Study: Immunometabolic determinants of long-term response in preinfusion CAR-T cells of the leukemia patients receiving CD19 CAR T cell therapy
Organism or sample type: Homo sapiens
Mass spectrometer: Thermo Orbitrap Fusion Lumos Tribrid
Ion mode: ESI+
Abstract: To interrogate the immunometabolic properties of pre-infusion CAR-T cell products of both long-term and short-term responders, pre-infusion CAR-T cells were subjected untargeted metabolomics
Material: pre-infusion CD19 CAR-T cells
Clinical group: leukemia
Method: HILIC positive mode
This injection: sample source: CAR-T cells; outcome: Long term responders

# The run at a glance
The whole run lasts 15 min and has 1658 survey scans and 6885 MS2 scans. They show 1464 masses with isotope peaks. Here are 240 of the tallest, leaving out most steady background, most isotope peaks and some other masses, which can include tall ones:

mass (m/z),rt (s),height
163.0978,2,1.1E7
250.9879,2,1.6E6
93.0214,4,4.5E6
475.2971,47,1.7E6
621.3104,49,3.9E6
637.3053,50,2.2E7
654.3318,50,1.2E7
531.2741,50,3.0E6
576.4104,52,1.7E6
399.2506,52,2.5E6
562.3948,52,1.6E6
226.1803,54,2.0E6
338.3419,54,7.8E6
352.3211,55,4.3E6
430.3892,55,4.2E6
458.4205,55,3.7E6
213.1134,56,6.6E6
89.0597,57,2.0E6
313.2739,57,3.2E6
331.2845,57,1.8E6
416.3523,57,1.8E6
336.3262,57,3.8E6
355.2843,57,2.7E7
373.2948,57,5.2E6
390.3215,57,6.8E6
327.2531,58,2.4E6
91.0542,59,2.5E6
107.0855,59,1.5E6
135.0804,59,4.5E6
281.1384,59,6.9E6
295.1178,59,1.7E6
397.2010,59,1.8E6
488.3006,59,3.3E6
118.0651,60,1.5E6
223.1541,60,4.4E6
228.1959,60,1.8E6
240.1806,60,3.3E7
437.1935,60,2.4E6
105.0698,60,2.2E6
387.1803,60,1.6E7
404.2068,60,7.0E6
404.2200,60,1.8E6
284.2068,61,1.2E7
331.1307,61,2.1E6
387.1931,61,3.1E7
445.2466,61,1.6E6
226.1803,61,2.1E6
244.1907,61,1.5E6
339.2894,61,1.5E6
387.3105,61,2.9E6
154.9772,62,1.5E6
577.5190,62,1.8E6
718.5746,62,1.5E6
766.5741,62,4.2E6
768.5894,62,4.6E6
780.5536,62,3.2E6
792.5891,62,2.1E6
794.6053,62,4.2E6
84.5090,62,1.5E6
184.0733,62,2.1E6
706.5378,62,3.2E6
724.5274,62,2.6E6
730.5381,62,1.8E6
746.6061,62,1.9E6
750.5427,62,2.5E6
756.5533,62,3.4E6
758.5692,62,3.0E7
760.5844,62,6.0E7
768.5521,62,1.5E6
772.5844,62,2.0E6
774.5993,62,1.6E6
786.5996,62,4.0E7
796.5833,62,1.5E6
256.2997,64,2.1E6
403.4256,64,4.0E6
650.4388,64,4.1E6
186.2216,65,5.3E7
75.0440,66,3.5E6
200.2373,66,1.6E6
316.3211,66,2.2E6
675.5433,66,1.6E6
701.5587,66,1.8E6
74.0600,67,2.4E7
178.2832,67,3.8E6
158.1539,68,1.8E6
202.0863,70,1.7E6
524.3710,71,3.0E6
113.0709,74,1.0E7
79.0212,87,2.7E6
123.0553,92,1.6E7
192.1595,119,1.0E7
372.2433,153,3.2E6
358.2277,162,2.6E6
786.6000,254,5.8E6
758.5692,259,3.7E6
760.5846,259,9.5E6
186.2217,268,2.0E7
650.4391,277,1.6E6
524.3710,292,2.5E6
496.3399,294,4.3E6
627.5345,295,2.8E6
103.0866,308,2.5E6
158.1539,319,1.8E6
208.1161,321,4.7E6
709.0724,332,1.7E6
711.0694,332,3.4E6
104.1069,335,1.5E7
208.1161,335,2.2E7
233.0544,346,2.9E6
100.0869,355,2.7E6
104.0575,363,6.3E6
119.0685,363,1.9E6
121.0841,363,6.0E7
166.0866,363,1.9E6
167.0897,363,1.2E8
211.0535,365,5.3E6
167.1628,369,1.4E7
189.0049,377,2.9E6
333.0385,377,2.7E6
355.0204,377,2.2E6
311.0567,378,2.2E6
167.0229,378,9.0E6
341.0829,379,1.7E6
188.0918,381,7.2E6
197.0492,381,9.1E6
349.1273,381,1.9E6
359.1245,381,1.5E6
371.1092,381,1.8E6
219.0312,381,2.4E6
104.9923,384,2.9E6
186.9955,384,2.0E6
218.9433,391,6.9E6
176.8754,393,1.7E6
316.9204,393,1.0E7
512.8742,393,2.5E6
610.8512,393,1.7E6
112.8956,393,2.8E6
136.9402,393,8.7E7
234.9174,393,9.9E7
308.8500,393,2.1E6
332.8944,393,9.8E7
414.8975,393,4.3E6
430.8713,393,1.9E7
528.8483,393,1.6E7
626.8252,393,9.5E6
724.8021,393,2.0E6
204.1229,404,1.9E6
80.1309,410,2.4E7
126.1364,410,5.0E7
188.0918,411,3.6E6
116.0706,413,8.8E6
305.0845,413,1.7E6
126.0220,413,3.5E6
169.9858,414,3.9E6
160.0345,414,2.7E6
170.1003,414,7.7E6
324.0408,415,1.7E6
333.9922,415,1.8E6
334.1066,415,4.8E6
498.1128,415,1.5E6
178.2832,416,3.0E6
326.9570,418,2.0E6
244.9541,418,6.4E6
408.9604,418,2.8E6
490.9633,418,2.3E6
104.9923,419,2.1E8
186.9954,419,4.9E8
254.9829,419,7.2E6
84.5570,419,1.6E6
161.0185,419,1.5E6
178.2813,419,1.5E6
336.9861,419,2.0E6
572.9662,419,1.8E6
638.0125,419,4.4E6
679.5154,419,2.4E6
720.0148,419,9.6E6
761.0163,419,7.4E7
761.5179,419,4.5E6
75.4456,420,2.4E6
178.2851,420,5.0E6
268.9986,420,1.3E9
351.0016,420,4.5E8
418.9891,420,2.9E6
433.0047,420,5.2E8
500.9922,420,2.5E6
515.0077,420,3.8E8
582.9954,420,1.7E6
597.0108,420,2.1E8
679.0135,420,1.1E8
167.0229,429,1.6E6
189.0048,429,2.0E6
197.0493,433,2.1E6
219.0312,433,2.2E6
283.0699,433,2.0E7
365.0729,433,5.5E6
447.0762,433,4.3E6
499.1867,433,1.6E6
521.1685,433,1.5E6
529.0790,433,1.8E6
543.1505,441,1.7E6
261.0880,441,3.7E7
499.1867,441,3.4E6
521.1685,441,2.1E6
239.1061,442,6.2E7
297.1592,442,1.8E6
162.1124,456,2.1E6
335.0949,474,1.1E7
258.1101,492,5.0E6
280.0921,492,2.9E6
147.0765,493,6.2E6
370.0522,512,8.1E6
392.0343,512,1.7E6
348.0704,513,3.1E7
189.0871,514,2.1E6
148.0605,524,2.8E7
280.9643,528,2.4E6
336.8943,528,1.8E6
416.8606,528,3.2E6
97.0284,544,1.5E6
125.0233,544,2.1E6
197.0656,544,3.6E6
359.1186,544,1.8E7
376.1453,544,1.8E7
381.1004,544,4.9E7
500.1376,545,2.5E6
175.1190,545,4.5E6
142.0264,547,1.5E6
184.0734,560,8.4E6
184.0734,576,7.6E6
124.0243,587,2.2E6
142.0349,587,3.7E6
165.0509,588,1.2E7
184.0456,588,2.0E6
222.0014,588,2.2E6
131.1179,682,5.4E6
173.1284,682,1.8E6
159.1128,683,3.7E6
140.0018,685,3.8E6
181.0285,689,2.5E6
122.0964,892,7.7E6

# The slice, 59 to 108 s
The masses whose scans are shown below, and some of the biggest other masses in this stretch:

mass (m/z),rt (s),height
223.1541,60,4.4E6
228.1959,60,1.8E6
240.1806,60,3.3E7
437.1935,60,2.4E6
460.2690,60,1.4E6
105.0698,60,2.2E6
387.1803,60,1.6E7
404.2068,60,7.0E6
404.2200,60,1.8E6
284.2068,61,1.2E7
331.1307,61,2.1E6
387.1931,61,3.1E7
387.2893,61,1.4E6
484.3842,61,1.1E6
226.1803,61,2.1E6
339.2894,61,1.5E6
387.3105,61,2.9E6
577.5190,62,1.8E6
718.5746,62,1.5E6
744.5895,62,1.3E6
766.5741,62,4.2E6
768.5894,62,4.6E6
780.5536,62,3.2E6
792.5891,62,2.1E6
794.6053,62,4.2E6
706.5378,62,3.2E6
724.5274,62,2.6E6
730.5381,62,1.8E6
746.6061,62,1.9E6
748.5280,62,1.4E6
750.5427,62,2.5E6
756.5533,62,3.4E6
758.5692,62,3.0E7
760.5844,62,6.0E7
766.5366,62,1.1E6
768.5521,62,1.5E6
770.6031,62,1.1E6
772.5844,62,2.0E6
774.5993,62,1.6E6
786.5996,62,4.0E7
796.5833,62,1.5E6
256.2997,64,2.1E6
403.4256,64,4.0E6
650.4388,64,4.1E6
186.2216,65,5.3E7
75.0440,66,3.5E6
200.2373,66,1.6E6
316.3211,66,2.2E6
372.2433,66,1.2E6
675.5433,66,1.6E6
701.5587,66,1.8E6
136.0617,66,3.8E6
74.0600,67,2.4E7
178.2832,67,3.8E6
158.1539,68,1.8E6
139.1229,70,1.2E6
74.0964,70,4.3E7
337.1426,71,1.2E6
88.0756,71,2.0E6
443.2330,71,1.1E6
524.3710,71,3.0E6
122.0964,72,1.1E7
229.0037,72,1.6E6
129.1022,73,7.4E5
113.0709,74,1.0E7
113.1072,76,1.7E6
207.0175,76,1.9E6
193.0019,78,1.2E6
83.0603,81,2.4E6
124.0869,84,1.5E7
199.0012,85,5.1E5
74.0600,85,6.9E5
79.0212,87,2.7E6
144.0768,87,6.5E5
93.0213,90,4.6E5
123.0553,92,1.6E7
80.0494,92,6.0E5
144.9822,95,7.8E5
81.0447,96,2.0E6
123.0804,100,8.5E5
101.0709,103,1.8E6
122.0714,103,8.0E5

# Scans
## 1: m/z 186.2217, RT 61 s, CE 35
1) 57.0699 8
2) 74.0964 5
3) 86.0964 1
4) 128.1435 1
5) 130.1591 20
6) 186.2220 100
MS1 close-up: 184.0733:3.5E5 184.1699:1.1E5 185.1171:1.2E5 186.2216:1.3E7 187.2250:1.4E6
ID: Level 2: Tributylamine | C12H27N | [M+H]+ | CCCCN(CCCC)CCCC.
Peak formulas, by exact mass:
- 57.0699: C4H9+ (*CCCC)
- 74.0964: C4H12N+ (loss of C8H16)
- 86.0964: C5H12N+ (loss of C7H16)
- 128.1435: C8H18N+ (*N(CCCC)CCCC)
- 130.1591: C8H20N+ (*N(CCCC)CCCC)
- 186.2220: precursor

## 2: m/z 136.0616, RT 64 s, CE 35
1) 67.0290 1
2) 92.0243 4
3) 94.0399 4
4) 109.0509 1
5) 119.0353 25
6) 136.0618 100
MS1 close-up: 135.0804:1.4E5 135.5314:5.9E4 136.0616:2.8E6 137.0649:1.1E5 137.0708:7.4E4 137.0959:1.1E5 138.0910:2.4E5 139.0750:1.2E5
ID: C5H5N5, seen as [M+H]+. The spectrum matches Adenine, n1cnc(N)c2nc[nH]c12 (MSI level 2). Regioisomers cannot be ruled out by MS2.
Peak formulas, by exact mass:
- 67.0290: C3H3N2+ (loss of C2H3N3)
- 92.0243: C4H2N3+ (loss of CH4N2)
- 94.0399: C4H4N3+ (loss of CH2N2)
- 109.0509: C4H5N4+ (loss of HCN)
- 119.0353: C5H3N4+ (loss of NH3)
- 136.0618: precursor

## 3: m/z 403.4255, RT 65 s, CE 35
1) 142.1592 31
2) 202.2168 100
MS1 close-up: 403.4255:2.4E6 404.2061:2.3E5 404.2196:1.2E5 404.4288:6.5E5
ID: Ion formula probably C24H55N2O2+.
Peak formulas, by exact mass:
- 142.1592: C9H20N+
- 202.2168: C12H28NO+

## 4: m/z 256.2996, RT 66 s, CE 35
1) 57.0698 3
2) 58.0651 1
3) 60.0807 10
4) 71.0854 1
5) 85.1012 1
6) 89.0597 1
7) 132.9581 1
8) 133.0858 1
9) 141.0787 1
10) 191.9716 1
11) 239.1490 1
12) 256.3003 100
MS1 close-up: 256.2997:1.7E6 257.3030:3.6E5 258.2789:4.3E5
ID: [M]+ of C17H38N; probably Trimethyltetradecylammonium, CCCCCCCCCCCCCC[N+](C)(C)C or a near isomer. Likely class: Organonitrogen compounds.
Peak formulas, by exact mass:
- 57.0698: C4H9+ (loss of C13H29N)
- 58.0651: C3H8N+ (loss of C14H30)
- 60.0807: C3H10N+ (loss of C14H28)
- 71.0854: C5H11+ (loss of C12H27N)
- 85.1012: C6H13+ (loss of C11H25N)
- 256.3003: precursor

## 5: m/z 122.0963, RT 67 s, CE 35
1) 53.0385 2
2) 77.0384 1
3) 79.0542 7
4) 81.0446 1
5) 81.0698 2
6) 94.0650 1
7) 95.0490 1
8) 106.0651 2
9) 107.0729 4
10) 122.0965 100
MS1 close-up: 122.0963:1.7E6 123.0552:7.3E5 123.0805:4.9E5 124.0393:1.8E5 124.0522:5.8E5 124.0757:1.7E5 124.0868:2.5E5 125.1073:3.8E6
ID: Likely formula C8H11N ([M+H]+, ion C8H12N+).
Candidates for C8H11N [M+H]+, with the chance of each:
- 2,4,6-Trimethylpyridine, Cc1cc(C)nc(C)c1: 0.32
- 2,3,6-trimethylpyridine, Cc1ccc(C)c(C)n1: 0.06
- other: 0.62
Peak formulas, by exact mass:
- 53.0385: C4H5+ (loss of C4H7N)
- 77.0384: C6H5+ (loss of C2H7N)
- 79.0542: C6H7+ (loss of C2H5N)
- 81.0698: C6H9+ (loss of C2H3N)
- 94.0650: C6H8N+ (loss of C2H4)
- 106.0651: C7H8N+ (loss of CH4)
- 107.0729: C7H9N+•
- 122.0965: precursor

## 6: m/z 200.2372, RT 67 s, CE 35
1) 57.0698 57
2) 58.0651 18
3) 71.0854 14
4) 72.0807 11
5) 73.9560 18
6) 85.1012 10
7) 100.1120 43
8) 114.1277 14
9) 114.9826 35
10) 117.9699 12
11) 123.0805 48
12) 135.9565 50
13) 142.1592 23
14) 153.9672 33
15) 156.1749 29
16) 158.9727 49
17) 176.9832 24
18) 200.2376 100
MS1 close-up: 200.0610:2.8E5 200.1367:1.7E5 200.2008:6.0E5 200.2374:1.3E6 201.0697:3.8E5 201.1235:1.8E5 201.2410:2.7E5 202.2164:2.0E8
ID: Ion formula probably C13H30N+.

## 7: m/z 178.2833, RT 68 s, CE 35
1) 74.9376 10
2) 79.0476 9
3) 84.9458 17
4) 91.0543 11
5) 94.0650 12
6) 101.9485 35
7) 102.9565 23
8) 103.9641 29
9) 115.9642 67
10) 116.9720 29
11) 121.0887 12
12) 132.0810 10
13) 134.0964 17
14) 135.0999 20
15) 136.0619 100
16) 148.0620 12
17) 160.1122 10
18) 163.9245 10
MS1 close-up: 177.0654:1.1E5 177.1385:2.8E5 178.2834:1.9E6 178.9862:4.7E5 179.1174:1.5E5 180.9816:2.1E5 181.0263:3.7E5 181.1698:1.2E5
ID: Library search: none. No formula scored well.

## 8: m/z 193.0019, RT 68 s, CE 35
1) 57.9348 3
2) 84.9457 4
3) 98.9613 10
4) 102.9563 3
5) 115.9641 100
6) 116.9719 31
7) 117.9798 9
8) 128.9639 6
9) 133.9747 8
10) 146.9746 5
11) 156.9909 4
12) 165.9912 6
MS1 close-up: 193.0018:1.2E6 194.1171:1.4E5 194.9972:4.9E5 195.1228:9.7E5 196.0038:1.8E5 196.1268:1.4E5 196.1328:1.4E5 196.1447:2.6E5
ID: Likely inorganic or metal-containing ion.

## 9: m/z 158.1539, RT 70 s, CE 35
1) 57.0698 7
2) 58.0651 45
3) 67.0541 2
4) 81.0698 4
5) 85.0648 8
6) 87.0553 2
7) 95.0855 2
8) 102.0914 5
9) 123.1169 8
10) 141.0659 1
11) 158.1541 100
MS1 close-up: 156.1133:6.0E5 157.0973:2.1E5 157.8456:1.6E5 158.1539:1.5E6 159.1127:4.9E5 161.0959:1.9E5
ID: Tentatively 2,2,6,6-Tetramethyl-4-piperidinol, CC1(C)CC(O)CC(C)(C)N1 (C9H19NO, [M+H]+).
Candidates for C9H19NO [M+H]+, with the chance of each:
- 2,2,6,6-Tetramethyl-4-piperidinol, CC1(C)CC(O)CC(C)(C)N1: 0.56
- other: 0.44
Peak formulas, by exact mass:
- 57.0698: C4H9+ (loss of C5H11NO)
- 58.0651: C3H8N+ (loss of C6H12O)
- 67.0541: C5H7+
- 81.0698: C6H9+
- 85.0648: C5H9O+ (loss of C4H11N)
- 102.0914: C5H12NO+ (loss of C4H8)
- 123.1169: C9H15+ (loss of H2O + NH3)
- 158.1541: precursor

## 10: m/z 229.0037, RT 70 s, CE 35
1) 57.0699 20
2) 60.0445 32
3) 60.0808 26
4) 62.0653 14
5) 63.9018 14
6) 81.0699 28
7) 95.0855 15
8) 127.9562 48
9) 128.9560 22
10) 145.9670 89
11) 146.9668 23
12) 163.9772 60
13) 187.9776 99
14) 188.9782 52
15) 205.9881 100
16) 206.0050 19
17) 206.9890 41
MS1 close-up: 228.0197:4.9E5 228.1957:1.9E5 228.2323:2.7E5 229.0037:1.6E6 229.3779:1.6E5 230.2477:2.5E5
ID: Likely inorganic or metal-containing ion. This scan alone may not settle the call.

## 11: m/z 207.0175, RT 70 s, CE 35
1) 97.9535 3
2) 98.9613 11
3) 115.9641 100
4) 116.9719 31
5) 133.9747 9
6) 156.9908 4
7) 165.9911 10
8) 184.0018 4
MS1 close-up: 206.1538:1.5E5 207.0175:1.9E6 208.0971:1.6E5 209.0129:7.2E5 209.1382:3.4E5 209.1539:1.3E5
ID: Likely inorganic or metal-containing ion.

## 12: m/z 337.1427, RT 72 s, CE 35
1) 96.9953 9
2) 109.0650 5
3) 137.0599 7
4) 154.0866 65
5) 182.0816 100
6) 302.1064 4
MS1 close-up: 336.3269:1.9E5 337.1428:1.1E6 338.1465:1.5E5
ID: Ion formula probably C13H25N2O6S+.
Peak formulas, by exact mass:
- 96.9953: CH5O3S+
- 109.0650: C7H9O+
- 137.0599: C8H9O2+
- 154.0866: C8H12NO2+ (loss of C5H13NO4S)
- 182.0816: C9H12NO3+
- 302.1064: C13H20NO5S+ (loss of H2O + NH3)

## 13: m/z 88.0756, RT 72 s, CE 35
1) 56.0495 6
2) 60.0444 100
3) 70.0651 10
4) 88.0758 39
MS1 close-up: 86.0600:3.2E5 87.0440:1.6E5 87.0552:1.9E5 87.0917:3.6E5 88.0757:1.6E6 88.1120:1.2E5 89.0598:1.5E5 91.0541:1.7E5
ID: Likely formula C4H9NO ([M+H]+, ion C4H10NO+).
Candidates for C4H9NO [M+H]+, with the chance of each:
- N-ethylacetamide, CCNC(C)=O: 0.45
- Butyramide, CCCC(N)=O: 0.08
- other: 0.47
Peak formulas, by exact mass:
- 56.0495: C3H6N+ (loss of CH4O)
- 60.0444: C2H6NO+ (loss of C2H4)
- 70.0651: C4H8N+ (loss of H2O)
- 88.0758: precursor

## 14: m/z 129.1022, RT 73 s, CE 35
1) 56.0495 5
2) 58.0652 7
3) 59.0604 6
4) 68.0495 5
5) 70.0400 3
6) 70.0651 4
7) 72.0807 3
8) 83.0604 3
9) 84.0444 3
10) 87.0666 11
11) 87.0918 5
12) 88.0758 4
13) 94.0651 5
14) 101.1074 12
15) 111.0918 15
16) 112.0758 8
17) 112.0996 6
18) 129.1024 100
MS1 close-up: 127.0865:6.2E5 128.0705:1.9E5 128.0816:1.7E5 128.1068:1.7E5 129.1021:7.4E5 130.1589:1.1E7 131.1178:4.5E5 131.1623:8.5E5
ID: Likely formula C6H12N2O ([M+H]+, ion C6H13N2O+).
Candidates for C6H12N2O [M+H]+, with the chance of each:
- 3-(ethylhydrazinylidene)butan-2-one, CCNN=C(C)C(C)=O: 0.35
- other: 0.65
Peak formulas, by exact mass:
- 56.0495: C3H6N+ (loss of C3H7NO)
- 58.0652: C3H8N+ (loss of C3H5NO)
- 59.0604: C2H7N2+ (loss of C4H6O)
- 68.0495: C4H6N+ (loss of C2H7NO)
- 70.0651: C4H8N+ (loss of C2H5NO)
- 72.0807: C4H10N+ (loss of C2H3NO)
- 83.0604: C4H7N2+ (loss of C2H6O)
- 84.0444: C4H6NO+ (loss of C2H7N)
- 87.0918: C4H11N2+ (loss of C2H2O)
- 88.0758: C4H10NO+ (loss of C2H3N)
- 94.0651: C6H8N+ (loss of H2O + NH3)
- 101.1074: C5H13N2+ (loss of CO)
- 111.0918: C6H11N2+ (loss of H2O)
- 112.0758: C6H10NO+ (loss of NH3)
- 129.1024: precursor

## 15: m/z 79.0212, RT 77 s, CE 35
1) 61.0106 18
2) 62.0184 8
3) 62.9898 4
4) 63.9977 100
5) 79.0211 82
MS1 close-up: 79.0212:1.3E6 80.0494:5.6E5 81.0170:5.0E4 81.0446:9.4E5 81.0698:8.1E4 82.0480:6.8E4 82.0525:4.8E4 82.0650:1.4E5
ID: Dimethyl sulfoxide, C[S+](C)[O-]; C2H6OS, [M+H]+. No standard was run.
Candidates for C2H6OS [M+H]+, with the chance of each:
- Dimethyl sulfoxide, C[S+](C)[O-]: 0.90
- other: 0.10
Peak formulas, by exact mass:
- 61.0106: C2H5S+ (loss of H2O)
- 62.9898: CH3OS+ (loss of CH4)
- 79.0211: precursor

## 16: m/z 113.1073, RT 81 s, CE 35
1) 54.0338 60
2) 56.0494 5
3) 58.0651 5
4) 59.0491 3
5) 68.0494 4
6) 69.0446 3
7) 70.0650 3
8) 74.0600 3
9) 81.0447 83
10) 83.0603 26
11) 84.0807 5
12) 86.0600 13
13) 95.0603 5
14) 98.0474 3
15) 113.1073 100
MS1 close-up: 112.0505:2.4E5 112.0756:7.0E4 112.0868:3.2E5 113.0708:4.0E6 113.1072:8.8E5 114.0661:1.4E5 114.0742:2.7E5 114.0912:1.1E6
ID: Likely formula C6H12N2 ([M+H]+, ion C6H13N2+). The spectrum may be mixed.

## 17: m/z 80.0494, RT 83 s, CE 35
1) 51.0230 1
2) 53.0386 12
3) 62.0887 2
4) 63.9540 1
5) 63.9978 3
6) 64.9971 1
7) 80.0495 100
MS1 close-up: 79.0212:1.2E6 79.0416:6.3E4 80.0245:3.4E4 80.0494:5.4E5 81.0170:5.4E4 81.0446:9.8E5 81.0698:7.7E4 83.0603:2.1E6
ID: Ion formula C5H6N+; adduct and structure open. This scan alone may not settle the call.
Peak formulas, by exact mass:
- 51.0230: C4H3+ (loss of CH3N)
- 53.0386: C4H5+ (loss of HCN)
- 80.0495: precursor

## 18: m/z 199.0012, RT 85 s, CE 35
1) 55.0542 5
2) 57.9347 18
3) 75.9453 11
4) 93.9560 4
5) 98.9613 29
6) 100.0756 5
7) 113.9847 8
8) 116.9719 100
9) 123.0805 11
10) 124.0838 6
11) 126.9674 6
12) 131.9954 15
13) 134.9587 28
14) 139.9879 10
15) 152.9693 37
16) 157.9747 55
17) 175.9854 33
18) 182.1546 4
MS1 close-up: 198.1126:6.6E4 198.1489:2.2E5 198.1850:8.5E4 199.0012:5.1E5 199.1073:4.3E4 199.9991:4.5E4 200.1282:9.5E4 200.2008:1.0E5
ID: Likely inorganic or metal-containing ion.

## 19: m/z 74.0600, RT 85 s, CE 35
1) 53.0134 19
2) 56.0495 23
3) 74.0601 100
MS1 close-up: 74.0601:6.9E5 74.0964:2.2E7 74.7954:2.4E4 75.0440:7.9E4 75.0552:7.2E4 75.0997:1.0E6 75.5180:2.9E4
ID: Likely formula C3H7NO ([M+H]+, ion C3H8NO+). The spectrum may be mixed.
Candidates for C3H7NO [M+H]+, with the chance of each:
- N-Methylacetamide, CNC(C)=O: 0.14
- Dimethylformamide, CN(C)C=O: 0.11
- Propanamide, CCC(N)=O: 0.05
- Oxazolidine, C1COCN1: 0.04
- Acetone oxime, CC(C)=NO: 0.03
- other: 0.63
Peak formulas, by exact mass:
- 56.0495: C3H6N+ (loss of H2O)
- 74.0601: precursor

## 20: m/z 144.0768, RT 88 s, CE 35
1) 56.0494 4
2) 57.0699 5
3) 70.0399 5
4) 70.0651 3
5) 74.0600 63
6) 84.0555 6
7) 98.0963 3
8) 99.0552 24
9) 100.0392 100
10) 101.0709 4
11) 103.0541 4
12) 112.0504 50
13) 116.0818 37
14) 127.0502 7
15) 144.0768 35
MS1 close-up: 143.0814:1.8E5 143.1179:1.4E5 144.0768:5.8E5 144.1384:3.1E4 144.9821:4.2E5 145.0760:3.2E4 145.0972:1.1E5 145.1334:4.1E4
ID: Likely formula C5H9N3O2 ([M+H]+, ion C5H10N3O2+).
Peak formulas, by exact mass:
- 57.0699: C4H9+ (loss of CHN3O2)
- 74.0600: C3H8NO+ (loss of C2H2N2O)
- 84.0555: C3H6N3+ (loss of C2H4O2)
- 99.0552: C4H7N2O+ (loss of CH3NO)
- 100.0392: C4H6NO2+ (loss of CH4N2)
- 101.0709: C4H9N2O+ (loss of HNCO)
- 112.0504: C4H6N3O+ (loss of CH4O)
- 116.0818: C4H10N3O+ (loss of CO)
- 127.0502: C5H7N2O2+ (loss of NH3)
- 144.0768: precursor

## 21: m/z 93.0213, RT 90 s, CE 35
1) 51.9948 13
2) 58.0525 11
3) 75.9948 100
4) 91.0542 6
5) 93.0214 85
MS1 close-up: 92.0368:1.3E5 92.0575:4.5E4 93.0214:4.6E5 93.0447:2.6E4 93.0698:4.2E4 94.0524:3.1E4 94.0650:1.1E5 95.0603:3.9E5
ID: Tentatively N'-chloroethanimidamide, CC(N)=NCl (C2H5ClN2, [M+H]+). Likely class: Organonitrogen compounds.
Candidates for C2H5ClN2 [M+H]+, with the chance of each:
- N'-chloroethanimidamide, CC(N)=NCl: 0.52
- 2-chloroethanimidamide, N=C(N)CCl: 0.16
- other: 0.32
Peak formulas, by exact mass:
- 75.9948: C2H3ClN+ (loss of NH3)
- 93.0214: precursor

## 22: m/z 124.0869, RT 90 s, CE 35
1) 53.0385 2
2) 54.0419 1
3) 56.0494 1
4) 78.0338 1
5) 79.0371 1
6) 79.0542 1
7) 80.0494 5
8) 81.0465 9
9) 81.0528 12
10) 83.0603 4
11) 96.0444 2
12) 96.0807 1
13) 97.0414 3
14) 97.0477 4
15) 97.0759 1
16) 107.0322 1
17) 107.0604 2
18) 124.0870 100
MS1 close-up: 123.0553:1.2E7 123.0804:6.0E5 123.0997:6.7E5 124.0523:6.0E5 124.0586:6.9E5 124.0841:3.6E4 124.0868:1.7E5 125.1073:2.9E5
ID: Ion formula C6H10N3+; adduct and structure open. The spectrum may be mixed.

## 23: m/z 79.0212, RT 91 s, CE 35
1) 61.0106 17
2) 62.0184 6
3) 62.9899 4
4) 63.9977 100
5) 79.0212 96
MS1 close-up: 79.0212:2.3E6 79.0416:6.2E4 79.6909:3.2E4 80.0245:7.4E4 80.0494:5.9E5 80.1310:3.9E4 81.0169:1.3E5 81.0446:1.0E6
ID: Dimethyl sulfoxide, C[S+](C)[O-]; C2H6OS, [M+H]+. No standard was run.
Candidates for C2H6OS [M+H]+, with the chance of each:
- Dimethyl sulfoxide, C[S+](C)[O-]: 0.90
- other: 0.10
Peak formulas, by exact mass:
- 61.0106: C2H5S+ (loss of H2O)
- 79.0212: precursor

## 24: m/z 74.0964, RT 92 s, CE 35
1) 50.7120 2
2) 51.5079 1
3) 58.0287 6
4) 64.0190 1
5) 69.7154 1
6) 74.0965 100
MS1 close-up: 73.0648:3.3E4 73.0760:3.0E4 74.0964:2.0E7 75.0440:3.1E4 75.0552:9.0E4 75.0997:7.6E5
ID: Ion formula C4H12N+; adduct and structure open. This scan alone may not settle the call.

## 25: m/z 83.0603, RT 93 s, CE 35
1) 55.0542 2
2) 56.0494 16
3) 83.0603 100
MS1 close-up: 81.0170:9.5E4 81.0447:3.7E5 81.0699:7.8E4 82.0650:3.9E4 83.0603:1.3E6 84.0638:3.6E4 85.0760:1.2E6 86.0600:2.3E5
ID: Ion formula C4H7N2+; adduct and structure open. Likely class: Azoles. May be an in-source fragment.
Peak formulas, by exact mass:
- 56.0494: C3H6N+ (loss of HCN)
- 83.0603: precursor

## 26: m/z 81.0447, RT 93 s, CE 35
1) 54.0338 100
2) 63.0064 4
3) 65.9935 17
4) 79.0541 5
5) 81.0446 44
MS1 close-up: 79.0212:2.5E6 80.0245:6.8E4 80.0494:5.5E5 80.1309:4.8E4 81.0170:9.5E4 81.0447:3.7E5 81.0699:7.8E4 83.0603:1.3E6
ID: Likely formula C4H4N2 ([M+H]+, ion C4H5N2+).
Candidates, with the chance of each:
- Pyrimidine, c1cncnc1 as [M+H]+: 0.15
- 1H-imidazol-5-ylmethanol, OCc1cnc[nH]1 as [M+H-H2O]+: 0.07
- Pyrazine, c1cnccn1 as [M+H]+: 0.03
- other: 0.75
Peak formulas, by exact mass:
- 54.0338: C3H4N+ (loss of HCN)
- 81.0446: precursor

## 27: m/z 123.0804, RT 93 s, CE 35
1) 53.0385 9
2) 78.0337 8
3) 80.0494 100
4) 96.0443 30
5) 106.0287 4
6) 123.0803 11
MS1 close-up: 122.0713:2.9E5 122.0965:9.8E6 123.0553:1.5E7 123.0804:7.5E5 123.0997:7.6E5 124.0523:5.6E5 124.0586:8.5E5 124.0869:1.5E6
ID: Ion formula probably C8H11O+. This spectrum alone may not be enough to confirm it. The spectrum may be mixed.

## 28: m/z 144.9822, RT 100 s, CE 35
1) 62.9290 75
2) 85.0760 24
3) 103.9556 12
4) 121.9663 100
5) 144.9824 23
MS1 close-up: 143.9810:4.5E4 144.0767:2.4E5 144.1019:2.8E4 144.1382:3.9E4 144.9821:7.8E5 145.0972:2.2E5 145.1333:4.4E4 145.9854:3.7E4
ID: Likely inorganic or metal-containing ion. This scan alone may not settle the call.

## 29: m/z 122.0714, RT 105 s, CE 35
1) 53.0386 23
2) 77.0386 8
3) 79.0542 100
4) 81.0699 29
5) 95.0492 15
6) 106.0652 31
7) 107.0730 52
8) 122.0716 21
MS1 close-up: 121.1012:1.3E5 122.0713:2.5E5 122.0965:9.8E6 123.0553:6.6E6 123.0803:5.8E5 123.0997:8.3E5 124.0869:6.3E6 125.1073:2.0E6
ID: Likely formula C6H7N3 ([M+H]+, ion C6H8N3+). The spectrum may be mixed.

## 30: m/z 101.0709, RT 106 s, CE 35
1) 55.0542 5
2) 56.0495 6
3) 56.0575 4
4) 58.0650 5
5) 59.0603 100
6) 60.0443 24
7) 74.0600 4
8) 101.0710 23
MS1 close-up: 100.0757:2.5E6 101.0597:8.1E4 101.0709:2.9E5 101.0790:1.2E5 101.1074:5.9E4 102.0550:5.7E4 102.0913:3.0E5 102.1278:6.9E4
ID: Likely formula C4H8N2O ([M+H]+, ion C4H9N2O+). Likely class: Carboxylic acids and derivatives. The spectrum may be mixed.
Candidates for C4H8N2O [M+H]+, with the chance of each:
- N-(1-aminoethylidene)acetamide, CC(=O)N=C(C)N: 0.10
- N-(methyliminomethyl)acetamide, CN=CNC(C)=O: 0.05
- other: 0.85
Peak formulas, by exact mass:
- 56.0495: C3H6N+ (loss of CH3NO)
- 58.0650: C3H8N+ (loss of HNCO)
- 59.0603: C2H7N2+ (loss of C2H2O)
- 60.0443: C2H6NO+ (loss of C2H3N)
- 101.0710: precursor

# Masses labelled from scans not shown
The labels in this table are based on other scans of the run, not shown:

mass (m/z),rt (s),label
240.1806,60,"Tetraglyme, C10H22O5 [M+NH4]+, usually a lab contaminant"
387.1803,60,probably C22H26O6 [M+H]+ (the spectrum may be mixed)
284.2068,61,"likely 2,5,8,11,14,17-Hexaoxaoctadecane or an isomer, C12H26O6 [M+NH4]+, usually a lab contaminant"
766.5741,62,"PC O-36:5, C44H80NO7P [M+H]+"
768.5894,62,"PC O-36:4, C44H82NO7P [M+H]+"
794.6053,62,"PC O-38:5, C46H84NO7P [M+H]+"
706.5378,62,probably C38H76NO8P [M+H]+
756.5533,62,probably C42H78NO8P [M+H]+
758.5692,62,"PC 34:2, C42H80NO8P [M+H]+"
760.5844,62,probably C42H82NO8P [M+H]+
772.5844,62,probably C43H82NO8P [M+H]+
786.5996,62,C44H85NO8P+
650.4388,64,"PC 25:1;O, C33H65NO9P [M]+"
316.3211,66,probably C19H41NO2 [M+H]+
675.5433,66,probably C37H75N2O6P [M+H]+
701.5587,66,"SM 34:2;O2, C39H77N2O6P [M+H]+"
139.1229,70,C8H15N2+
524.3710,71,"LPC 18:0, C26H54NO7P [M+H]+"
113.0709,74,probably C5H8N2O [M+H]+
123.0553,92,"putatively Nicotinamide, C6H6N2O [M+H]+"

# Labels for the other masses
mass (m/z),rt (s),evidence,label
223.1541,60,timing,"probably [M+H]+ of the molecule that gives 240.1806 (Tetraglyme), usually a lab contaminant"
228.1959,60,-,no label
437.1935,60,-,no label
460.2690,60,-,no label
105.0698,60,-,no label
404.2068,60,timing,probably [M+NH4]+ of the molecule that gives 387.1803 (C22H26O6)
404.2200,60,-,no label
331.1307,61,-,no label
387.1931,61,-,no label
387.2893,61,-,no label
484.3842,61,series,"probably an ethoxylated polymer, one of a series 44.026 Da apart in neutral mass"
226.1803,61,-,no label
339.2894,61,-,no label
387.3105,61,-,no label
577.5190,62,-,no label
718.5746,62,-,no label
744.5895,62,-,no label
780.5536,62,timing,probably [M+Na]+ of the molecule that gives 758.5692 (PC 34:2)
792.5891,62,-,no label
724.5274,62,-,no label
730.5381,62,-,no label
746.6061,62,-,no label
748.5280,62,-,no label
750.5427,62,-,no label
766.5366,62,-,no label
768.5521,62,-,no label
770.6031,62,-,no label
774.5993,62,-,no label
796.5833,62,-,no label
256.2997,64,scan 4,"likely Trimethyltetradecylammonium or an isomer, C17H38N [M]+, usually a lab contaminant"
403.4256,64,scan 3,tentatively C24H55N2O2+
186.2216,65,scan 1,"putatively Tributylamine, C12H27N [M+H]+, usually a lab contaminant"
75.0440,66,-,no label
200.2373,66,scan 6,tentatively C13H30N+
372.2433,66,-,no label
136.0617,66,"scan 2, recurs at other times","putatively Adenine, C5H5N5 [M+H]+ (perhaps background, or a peak's tail)"
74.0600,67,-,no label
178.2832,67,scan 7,no label
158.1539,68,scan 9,"tentatively 2,2,6,6-Tetramethyl-4-piperidinol, C9H19NO [M+H]+, usually a lab contaminant"
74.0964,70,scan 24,probably C4H12N+
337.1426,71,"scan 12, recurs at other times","tentatively C13H25N2O6S+ (perhaps background, or a peak's tail)"
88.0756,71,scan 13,probably C4H9NO [M+H]+
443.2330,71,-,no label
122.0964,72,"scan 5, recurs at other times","probably C8H11N [M+H]+ (perhaps background, or a peak's tail)"
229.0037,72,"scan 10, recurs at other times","probably an inorganic or metal-containing ion (perhaps background, or a peak's tail)"
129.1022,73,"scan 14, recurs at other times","probably C6H12N2O [M+H]+ (perhaps background, or a peak's tail)"
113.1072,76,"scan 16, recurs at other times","probably C6H12N2 [M+H]+ (the spectrum may be mixed) (perhaps background, or a peak's tail)"
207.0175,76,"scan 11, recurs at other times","probably an inorganic or metal-containing ion (perhaps background, or a peak's tail)"
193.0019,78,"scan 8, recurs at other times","probably an inorganic or metal-containing ion (perhaps background, or a peak's tail)"
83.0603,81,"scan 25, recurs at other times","C4H7N2+ (perhaps background, or a peak's tail)"
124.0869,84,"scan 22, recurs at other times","probably C6H10N3+ (the spectrum may be mixed) (perhaps background, or a peak's tail)"
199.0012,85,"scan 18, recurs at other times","probably an inorganic or metal-containing ion (perhaps background, or a peak's tail)"
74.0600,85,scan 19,probably C3H7NO [M+H]+ (the spectrum may be mixed)
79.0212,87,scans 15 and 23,"Dimethyl sulfoxide, C2H6OS [M+H]+, usually a lab contaminant"
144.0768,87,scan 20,probably C5H9N3O2 [M+H]+
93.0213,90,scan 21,"tentatively N'-chloroethanimidamide, C2H5ClN2 [M+H]+"
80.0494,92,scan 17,probably C5H6N+
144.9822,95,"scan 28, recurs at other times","probably an inorganic or metal-containing ion (perhaps background, or a peak's tail)"
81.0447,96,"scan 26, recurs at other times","probably C4H4N2 [M+H]+ (perhaps background, or a peak's tail)"
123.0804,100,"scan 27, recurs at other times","tentatively C8H11O+ (the spectrum may be mixed) (perhaps background, or a peak's tail)"
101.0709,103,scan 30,probably C4H8N2O [M+H]+ (the spectrum may be mixed)
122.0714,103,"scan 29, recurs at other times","probably C6H7N3 [M+H]+ (the spectrum may be mixed) (perhaps background, or a peak's tail)"

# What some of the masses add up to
- At 60 s, 2 masses probably come from one molecule, Tetraglyme (C10H22O5), usually a lab contaminant: 240.1806 [M+NH4]+ and 223.1541 [M+H]+.
- At 60 s, 2 masses probably come from one molecule, C22H26O6: 387.1803 [M+H]+ and 404.2068 [M+NH4]+.
- At 62 s, 2 masses probably come from one molecule, PC 34:2 (C42H80NO8P): 758.5692 [M+H]+ and 780.5536 [M+Na]+.